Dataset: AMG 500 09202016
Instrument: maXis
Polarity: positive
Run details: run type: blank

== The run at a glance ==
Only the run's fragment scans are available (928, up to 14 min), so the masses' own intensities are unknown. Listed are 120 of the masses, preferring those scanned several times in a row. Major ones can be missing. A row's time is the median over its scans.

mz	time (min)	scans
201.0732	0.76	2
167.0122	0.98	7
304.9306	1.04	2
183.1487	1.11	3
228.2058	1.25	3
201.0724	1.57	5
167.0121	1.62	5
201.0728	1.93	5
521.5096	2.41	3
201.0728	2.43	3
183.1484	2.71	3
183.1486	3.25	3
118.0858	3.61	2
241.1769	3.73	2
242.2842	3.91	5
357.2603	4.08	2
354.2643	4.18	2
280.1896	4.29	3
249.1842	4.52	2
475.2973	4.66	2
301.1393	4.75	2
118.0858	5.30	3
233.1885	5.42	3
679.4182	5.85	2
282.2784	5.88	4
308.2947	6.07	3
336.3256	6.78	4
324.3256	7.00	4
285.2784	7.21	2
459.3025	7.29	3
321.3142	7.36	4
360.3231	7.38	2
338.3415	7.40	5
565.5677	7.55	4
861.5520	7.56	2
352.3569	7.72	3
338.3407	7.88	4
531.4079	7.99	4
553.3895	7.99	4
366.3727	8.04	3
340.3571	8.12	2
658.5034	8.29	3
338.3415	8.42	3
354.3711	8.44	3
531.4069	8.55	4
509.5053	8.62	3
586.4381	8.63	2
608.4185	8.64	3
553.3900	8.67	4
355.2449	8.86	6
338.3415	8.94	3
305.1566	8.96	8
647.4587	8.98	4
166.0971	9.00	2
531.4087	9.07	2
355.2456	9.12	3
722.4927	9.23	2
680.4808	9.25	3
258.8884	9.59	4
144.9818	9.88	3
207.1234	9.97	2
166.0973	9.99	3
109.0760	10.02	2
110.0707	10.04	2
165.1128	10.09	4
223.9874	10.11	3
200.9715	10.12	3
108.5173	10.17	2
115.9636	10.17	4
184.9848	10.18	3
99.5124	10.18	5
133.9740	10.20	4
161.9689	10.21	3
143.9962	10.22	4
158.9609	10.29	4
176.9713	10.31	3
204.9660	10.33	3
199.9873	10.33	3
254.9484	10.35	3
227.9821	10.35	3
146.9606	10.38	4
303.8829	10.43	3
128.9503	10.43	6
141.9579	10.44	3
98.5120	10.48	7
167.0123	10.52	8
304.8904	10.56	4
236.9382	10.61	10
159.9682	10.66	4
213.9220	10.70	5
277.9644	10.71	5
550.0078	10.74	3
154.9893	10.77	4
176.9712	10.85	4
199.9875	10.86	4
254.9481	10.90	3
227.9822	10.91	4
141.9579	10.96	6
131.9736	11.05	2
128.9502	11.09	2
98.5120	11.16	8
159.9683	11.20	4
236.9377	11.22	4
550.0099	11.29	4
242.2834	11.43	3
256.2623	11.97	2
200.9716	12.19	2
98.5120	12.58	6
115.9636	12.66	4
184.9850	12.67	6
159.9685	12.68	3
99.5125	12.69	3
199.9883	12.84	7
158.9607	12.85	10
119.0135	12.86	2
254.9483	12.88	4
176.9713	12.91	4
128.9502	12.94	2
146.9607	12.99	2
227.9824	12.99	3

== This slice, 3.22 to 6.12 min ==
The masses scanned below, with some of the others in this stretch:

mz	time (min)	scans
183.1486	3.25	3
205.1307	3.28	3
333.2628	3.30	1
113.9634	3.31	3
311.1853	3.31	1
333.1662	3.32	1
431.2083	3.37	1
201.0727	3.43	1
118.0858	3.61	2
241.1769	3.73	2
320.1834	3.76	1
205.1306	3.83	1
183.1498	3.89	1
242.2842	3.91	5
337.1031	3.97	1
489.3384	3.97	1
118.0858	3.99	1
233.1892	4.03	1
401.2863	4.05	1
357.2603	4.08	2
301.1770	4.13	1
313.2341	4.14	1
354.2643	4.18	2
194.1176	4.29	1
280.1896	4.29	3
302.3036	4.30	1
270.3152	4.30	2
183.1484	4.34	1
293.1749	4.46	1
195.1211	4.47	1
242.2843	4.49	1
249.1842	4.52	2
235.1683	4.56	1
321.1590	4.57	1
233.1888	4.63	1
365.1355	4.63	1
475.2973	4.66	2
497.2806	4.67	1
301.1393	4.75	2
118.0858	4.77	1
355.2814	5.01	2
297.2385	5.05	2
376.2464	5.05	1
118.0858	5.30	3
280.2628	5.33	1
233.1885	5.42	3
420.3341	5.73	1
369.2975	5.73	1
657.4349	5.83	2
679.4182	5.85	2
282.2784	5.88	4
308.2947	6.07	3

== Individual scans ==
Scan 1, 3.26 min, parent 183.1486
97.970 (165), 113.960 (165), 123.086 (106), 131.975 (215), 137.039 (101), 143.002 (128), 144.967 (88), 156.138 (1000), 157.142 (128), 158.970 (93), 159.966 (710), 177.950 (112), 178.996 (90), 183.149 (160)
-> C10H19N2O+; most likely C10H18N2O as [M+H]+. No structure assigned. Much of the strong signal is not assigned to this ion.

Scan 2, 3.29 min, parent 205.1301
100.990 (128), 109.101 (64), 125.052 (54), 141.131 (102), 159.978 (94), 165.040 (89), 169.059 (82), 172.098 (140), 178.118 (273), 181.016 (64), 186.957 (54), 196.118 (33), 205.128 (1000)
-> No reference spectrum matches. No confident formula. Neutral losses: HCN to 178.118.

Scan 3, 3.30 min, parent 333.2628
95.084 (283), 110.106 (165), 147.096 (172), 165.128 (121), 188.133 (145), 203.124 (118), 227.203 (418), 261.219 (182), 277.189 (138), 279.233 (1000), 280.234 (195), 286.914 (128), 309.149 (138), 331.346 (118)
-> Best ion formula, uncertain: C18H37O5+.

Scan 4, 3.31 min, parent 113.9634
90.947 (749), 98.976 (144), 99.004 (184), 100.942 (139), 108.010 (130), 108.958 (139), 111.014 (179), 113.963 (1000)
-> Reads as inorganic or metal-containing ion.

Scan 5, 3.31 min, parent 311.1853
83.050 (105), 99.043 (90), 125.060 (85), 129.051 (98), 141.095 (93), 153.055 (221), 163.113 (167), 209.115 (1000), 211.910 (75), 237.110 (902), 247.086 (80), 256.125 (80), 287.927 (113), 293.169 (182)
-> Best ion formula, uncertain: C17H27O5+. This scan alone may not settle the call.

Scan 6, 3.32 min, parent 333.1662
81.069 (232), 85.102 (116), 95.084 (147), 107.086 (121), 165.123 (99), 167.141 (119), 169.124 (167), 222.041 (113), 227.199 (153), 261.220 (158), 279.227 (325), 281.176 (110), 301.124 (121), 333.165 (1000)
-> Best ion formula, uncertain: C17H26NaO5+. This ion alone may not settle the call.

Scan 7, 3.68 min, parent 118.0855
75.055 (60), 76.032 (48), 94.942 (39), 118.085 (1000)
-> Best ion formula, uncertain: C5H12NO2+. This scan alone may not settle the call.

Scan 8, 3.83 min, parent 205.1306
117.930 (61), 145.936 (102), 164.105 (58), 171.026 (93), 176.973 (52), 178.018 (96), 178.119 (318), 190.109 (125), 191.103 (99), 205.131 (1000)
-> Best ion formula, uncertain: C10H18N2NaO+. This scan alone may not settle the call.

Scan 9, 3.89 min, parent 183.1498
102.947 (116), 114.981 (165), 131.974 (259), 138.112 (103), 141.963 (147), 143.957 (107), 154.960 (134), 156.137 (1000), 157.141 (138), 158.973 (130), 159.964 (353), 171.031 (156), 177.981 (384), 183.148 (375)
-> The ion is C10H19N2O+. This scan alone may not settle the call. Much of the strong signal is not assigned to this ion.

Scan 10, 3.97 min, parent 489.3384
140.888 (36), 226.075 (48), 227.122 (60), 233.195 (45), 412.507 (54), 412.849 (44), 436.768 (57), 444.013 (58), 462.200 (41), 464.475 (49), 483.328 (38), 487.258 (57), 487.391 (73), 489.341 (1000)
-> Best ion formula, uncertain: C24H50NaO8+. This ion alone may not settle the call.

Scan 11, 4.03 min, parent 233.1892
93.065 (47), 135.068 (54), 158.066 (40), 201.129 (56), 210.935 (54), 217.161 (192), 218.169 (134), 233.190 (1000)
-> The ion is C16H25O+. This scan alone may not settle the call.

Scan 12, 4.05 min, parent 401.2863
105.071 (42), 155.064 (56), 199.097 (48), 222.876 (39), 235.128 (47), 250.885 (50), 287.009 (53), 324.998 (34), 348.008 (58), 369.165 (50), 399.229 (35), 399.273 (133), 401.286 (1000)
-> Best ion formula, uncertain: C20H42NaO6+. This ion alone may not settle the call.

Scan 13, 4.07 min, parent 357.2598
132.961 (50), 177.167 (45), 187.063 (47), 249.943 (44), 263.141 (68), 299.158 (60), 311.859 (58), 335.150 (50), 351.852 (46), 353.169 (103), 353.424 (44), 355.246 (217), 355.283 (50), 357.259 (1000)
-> Best ion formula, uncertain: C18H38NaO5+. This ion alone may not settle the call.

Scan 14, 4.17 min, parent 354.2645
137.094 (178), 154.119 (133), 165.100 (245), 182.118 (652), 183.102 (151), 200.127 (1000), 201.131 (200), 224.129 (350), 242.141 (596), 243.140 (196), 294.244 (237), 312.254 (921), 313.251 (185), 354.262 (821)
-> The ion is C20H36NO4+.
Annotated peaks: 354.262 = C20H36NO4+ precursor; 312.254 = C18H34NO3+ loss of C2H2O; 294.244 = C18H32NO2+ loss of C2H4O2; 224.129 = C12H18NO3+ loss of C8H18O; 200.127 = C10H18NO3+ loss of C10H18O; 183.102 = C10H15O3+ loss of C10H21NO; 182.118 = C10H16NO2+ loss of C10H20O2

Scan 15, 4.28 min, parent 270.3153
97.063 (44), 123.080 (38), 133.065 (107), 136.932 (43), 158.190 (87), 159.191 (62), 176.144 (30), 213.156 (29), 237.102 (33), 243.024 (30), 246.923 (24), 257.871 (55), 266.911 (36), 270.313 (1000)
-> Best ion formula, uncertain: C18H40N+.

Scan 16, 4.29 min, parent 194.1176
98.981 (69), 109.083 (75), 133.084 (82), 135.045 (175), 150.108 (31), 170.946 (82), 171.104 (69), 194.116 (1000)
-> Best ion formula, uncertain: C11H16NO2+.

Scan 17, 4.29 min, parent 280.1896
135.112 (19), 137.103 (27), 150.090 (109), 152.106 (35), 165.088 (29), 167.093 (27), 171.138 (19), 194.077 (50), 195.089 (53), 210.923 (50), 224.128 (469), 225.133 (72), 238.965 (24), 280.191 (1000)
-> C16H26NO3+; most likely C16H25NO3 as [M+H]+. No structure assigned. This scan alone may not settle the call.
Annotated peaks: 280.191 = C16H26NO3+ precursor; 224.128 = C12H18NO3+ loss of C4H8; 195.089 = C10H13NO3+•; 171.138 = C10H19O2+ loss of C6H7NO; 152.106 = C9H14NO+ loss of C7H12O2

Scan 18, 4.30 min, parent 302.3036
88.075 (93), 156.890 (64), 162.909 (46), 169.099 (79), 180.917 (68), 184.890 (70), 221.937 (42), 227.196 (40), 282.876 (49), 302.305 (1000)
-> Best ion formula, uncertain: C18H40NO2+. This scan alone may not settle the call.

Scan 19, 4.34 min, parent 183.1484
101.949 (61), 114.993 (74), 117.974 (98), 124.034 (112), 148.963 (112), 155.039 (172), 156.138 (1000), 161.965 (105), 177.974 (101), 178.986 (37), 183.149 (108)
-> C10H19N2O+; most likely C10H18N2O as [M+H]+. No structure assigned. This scan alone may not settle the call.
Annotated peaks: 183.149 = C10H19N2O+ precursor; 156.138 = C9H18NO+ loss of HCN

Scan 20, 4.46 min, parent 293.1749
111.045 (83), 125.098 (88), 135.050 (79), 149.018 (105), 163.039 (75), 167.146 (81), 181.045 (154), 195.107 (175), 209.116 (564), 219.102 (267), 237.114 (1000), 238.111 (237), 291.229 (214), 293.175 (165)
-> Best ion formula, uncertain: C17H25O4+.

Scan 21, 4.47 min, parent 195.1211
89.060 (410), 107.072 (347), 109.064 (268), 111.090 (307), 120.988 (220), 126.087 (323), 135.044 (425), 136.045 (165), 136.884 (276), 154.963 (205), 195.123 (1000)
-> Best ion formula, uncertain: C11H16NO2+. What was isolated is the M+1 isotope of that ion.

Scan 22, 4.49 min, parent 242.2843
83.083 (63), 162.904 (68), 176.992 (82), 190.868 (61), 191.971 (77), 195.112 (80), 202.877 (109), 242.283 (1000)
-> The ion is C16H36N+.

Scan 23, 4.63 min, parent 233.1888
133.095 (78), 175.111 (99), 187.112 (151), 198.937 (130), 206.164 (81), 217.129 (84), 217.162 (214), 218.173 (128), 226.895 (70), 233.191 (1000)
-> Best ion formula, uncertain: C16H25O+. This scan alone may not settle the call.

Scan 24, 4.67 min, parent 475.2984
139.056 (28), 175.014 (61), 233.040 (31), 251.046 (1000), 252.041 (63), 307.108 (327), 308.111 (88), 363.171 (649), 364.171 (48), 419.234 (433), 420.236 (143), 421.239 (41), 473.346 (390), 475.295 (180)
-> C28H44O4P+; most likely C28H43O4P as [M+H]+. No structure assigned. Class: Organic phosphoric acids and derivatives.
Chance of each structure for C28H43O4P [M+H]+: bis(2,4-ditert-butylphenyl) hydrogen phosphate, CC(C)(C)c1ccc(OP(=O)(O)Oc2ccc(C(C)(C)C)cc2C(C)(C)C)c(C(C)(C)C)c1 0.43; other 0.57
Annotated peaks: 475.295 = C28H44O4P+ precursor; 419.234 = C24H36O4P+ loss of C4H8; 363.171 = C20H28O4P+ loss of C8H16; 307.108 = C16H20O4P+ loss of C12H24; 251.046 = C12H12O4P+

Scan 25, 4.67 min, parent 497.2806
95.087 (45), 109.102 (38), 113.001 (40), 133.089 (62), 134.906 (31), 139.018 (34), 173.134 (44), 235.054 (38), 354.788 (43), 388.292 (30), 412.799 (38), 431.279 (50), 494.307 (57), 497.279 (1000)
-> Appears at about the same time as scan 24, and the two masses fit one molecule, C28H43O4P, as [M+H]+ there and [M+Na]+ here. The ion is then C28H43NaO4P+.

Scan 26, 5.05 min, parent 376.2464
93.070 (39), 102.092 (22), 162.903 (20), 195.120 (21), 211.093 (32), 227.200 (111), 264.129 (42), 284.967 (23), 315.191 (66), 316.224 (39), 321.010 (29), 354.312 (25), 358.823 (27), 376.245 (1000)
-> The ion is C20H35NNaO4+. This ion alone may not settle the call.
Annotated peaks: 376.245 = C20H35NNaO4+ precursor; 316.224 = C18H31NNaO2+ loss of C2H4O2; 315.191 = C18H28NaO3+ loss of C2H7NO; 227.200 = C14H27O2+ loss of C6H8NNaO2; 211.093 = C9H16NaO4+ loss of C11H19N; 102.092 = C5H12NO+; 93.070 = C7H9+

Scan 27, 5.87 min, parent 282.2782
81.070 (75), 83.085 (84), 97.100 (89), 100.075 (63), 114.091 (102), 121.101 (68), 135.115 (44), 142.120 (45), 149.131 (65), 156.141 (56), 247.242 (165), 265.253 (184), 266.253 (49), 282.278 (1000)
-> Tentatively the lipid FA 18:1 amide (C18H35NO, [M+H]+).
Annotated peaks: 282.278 = C18H36NO+ precursor; 265.253 = C18H33O+ loss of NH3; 247.242 = C18H31+ loss of H2O + NH3; 121.101 = C9H13+; 114.091 = C6H12NO+ loss of C12H24; 100.075 = C5H10NO+ loss of C13H26; 83.085 = C6H11+ loss of C12H25NO; 81.070 = C6H9+

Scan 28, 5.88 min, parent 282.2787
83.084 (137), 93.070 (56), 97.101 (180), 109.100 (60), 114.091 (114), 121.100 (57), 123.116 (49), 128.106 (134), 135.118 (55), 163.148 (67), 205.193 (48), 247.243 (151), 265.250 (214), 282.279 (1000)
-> The ion is C18H36NO+. Class: Fatty Acyls.
Annotated peaks: 282.279 = C18H36NO+ precursor; 247.243 = C18H31+ loss of H2O + NH3; 128.106 = C7H14NO+ loss of C11H22; 123.116 = C9H15+ loss of C9H21NO; 121.100 = C9H13+; 114.091 = C6H12NO+ loss of C12H24; 109.100 = C8H13+ loss of C10H23NO; 97.101 = C7H13+ loss of C11H23NO; 93.070 = C7H9+; 83.084 = C6H11+ loss of C12H25NO

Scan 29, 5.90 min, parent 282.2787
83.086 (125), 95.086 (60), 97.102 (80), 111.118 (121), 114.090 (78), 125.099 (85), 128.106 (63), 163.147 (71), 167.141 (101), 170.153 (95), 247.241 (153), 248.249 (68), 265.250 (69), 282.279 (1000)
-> Tentatively the lipid FA 18:1 amide (C18H35NO, [M+H]+).

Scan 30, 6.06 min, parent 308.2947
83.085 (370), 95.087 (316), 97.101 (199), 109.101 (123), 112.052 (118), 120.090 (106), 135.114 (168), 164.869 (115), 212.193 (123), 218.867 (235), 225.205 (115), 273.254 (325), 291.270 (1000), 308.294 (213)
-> The ion is C20H38NO+.

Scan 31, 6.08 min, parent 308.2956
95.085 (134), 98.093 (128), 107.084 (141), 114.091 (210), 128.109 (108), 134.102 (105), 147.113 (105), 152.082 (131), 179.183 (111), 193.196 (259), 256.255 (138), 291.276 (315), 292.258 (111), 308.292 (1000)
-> The ion is C20H38NO+. This scan alone may not settle the call.

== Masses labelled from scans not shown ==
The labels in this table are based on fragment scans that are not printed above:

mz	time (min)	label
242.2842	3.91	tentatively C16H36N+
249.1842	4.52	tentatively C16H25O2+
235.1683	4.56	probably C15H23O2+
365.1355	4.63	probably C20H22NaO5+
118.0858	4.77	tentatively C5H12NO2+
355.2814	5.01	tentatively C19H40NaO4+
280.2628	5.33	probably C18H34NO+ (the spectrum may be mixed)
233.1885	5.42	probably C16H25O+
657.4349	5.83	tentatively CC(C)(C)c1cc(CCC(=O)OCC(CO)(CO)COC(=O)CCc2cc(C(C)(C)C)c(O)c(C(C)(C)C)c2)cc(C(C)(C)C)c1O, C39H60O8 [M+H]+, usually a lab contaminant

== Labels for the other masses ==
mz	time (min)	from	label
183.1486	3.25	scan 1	probably C10H18N2O [M+H]+ (the spectrum may be mixed)
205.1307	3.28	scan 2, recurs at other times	unlabelled (perhaps background, or a peak's tail)
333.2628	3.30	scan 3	tentatively C18H37O5+
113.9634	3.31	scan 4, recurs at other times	probably an inorganic or metal-containing ion (perhaps background, or a peak's tail)
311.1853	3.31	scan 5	tentatively C17H27O5+
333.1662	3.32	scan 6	tentatively C17H26NaO5+
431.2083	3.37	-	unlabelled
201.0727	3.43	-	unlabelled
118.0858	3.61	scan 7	tentatively C5H12NO2+
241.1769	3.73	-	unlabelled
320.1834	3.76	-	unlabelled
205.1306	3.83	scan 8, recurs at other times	tentatively C10H18N2NaO+ (perhaps background, or a peak's tail)
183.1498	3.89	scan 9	probably C10H19N2O+ (the spectrum may be mixed)
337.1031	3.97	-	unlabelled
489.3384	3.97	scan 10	tentatively C24H50NaO8+
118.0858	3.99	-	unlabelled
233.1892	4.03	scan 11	probably C16H25O+
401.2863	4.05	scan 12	tentatively C20H42NaO6+
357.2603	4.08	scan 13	tentatively C18H38NaO5+
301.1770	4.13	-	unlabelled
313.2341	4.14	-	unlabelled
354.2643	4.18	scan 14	C20H36NO4+
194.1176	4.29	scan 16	tentatively C11H16NO2+
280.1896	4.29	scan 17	probably C16H25NO3 [M+H]+
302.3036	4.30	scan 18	tentatively C18H40NO2+
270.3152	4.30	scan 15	tentatively C18H40N+
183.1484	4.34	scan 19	probably C10H18N2O [M+H]+
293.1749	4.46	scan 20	tentatively C17H25O4+
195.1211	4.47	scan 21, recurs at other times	perhaps an isotope peak of C11H16NO2+ (perhaps background, or a peak's tail)
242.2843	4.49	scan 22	probably C16H36N+
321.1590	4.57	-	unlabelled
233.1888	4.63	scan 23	tentatively C16H25O+
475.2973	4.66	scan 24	probably C28H43O4P [M+H]+
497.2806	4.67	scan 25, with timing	probably [M+Na]+ of the molecule that gives 475.2973 (C28H43O4P)
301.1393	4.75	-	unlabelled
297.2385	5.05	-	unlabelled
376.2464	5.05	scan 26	probably C20H35NNaO4+
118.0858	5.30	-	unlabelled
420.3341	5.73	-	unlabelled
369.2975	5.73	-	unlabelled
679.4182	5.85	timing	probably [M+Na]+ of the molecule that gives 657.4349 (C39H60O8), usually a lab contaminant
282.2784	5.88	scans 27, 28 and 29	tentatively FA 18:1 amide, C18H35NO [M+H]+, usually a lab contaminant
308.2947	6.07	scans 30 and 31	probably C20H38NO+

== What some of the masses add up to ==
- At 4.66 min, 2 masses probably come from one molecule, C28H43O4P: 475.2973 [M+H]+ and 497.2806 [M+Na]+.
- At 5.83 min, 2 masses probably come from one molecule, tentatively CC(C)(C)c1cc(CCC(=O)OCC(CO)(CO)COC(=O)CCc2cc(C(C)(C)C)c(O)c(C(C)(C)C)c2)cc(C(C)(C)C)c1O (C39H60O8), usually a lab contaminant: 657.4349 [M+H]+ and 679.4182 [M+Na]+.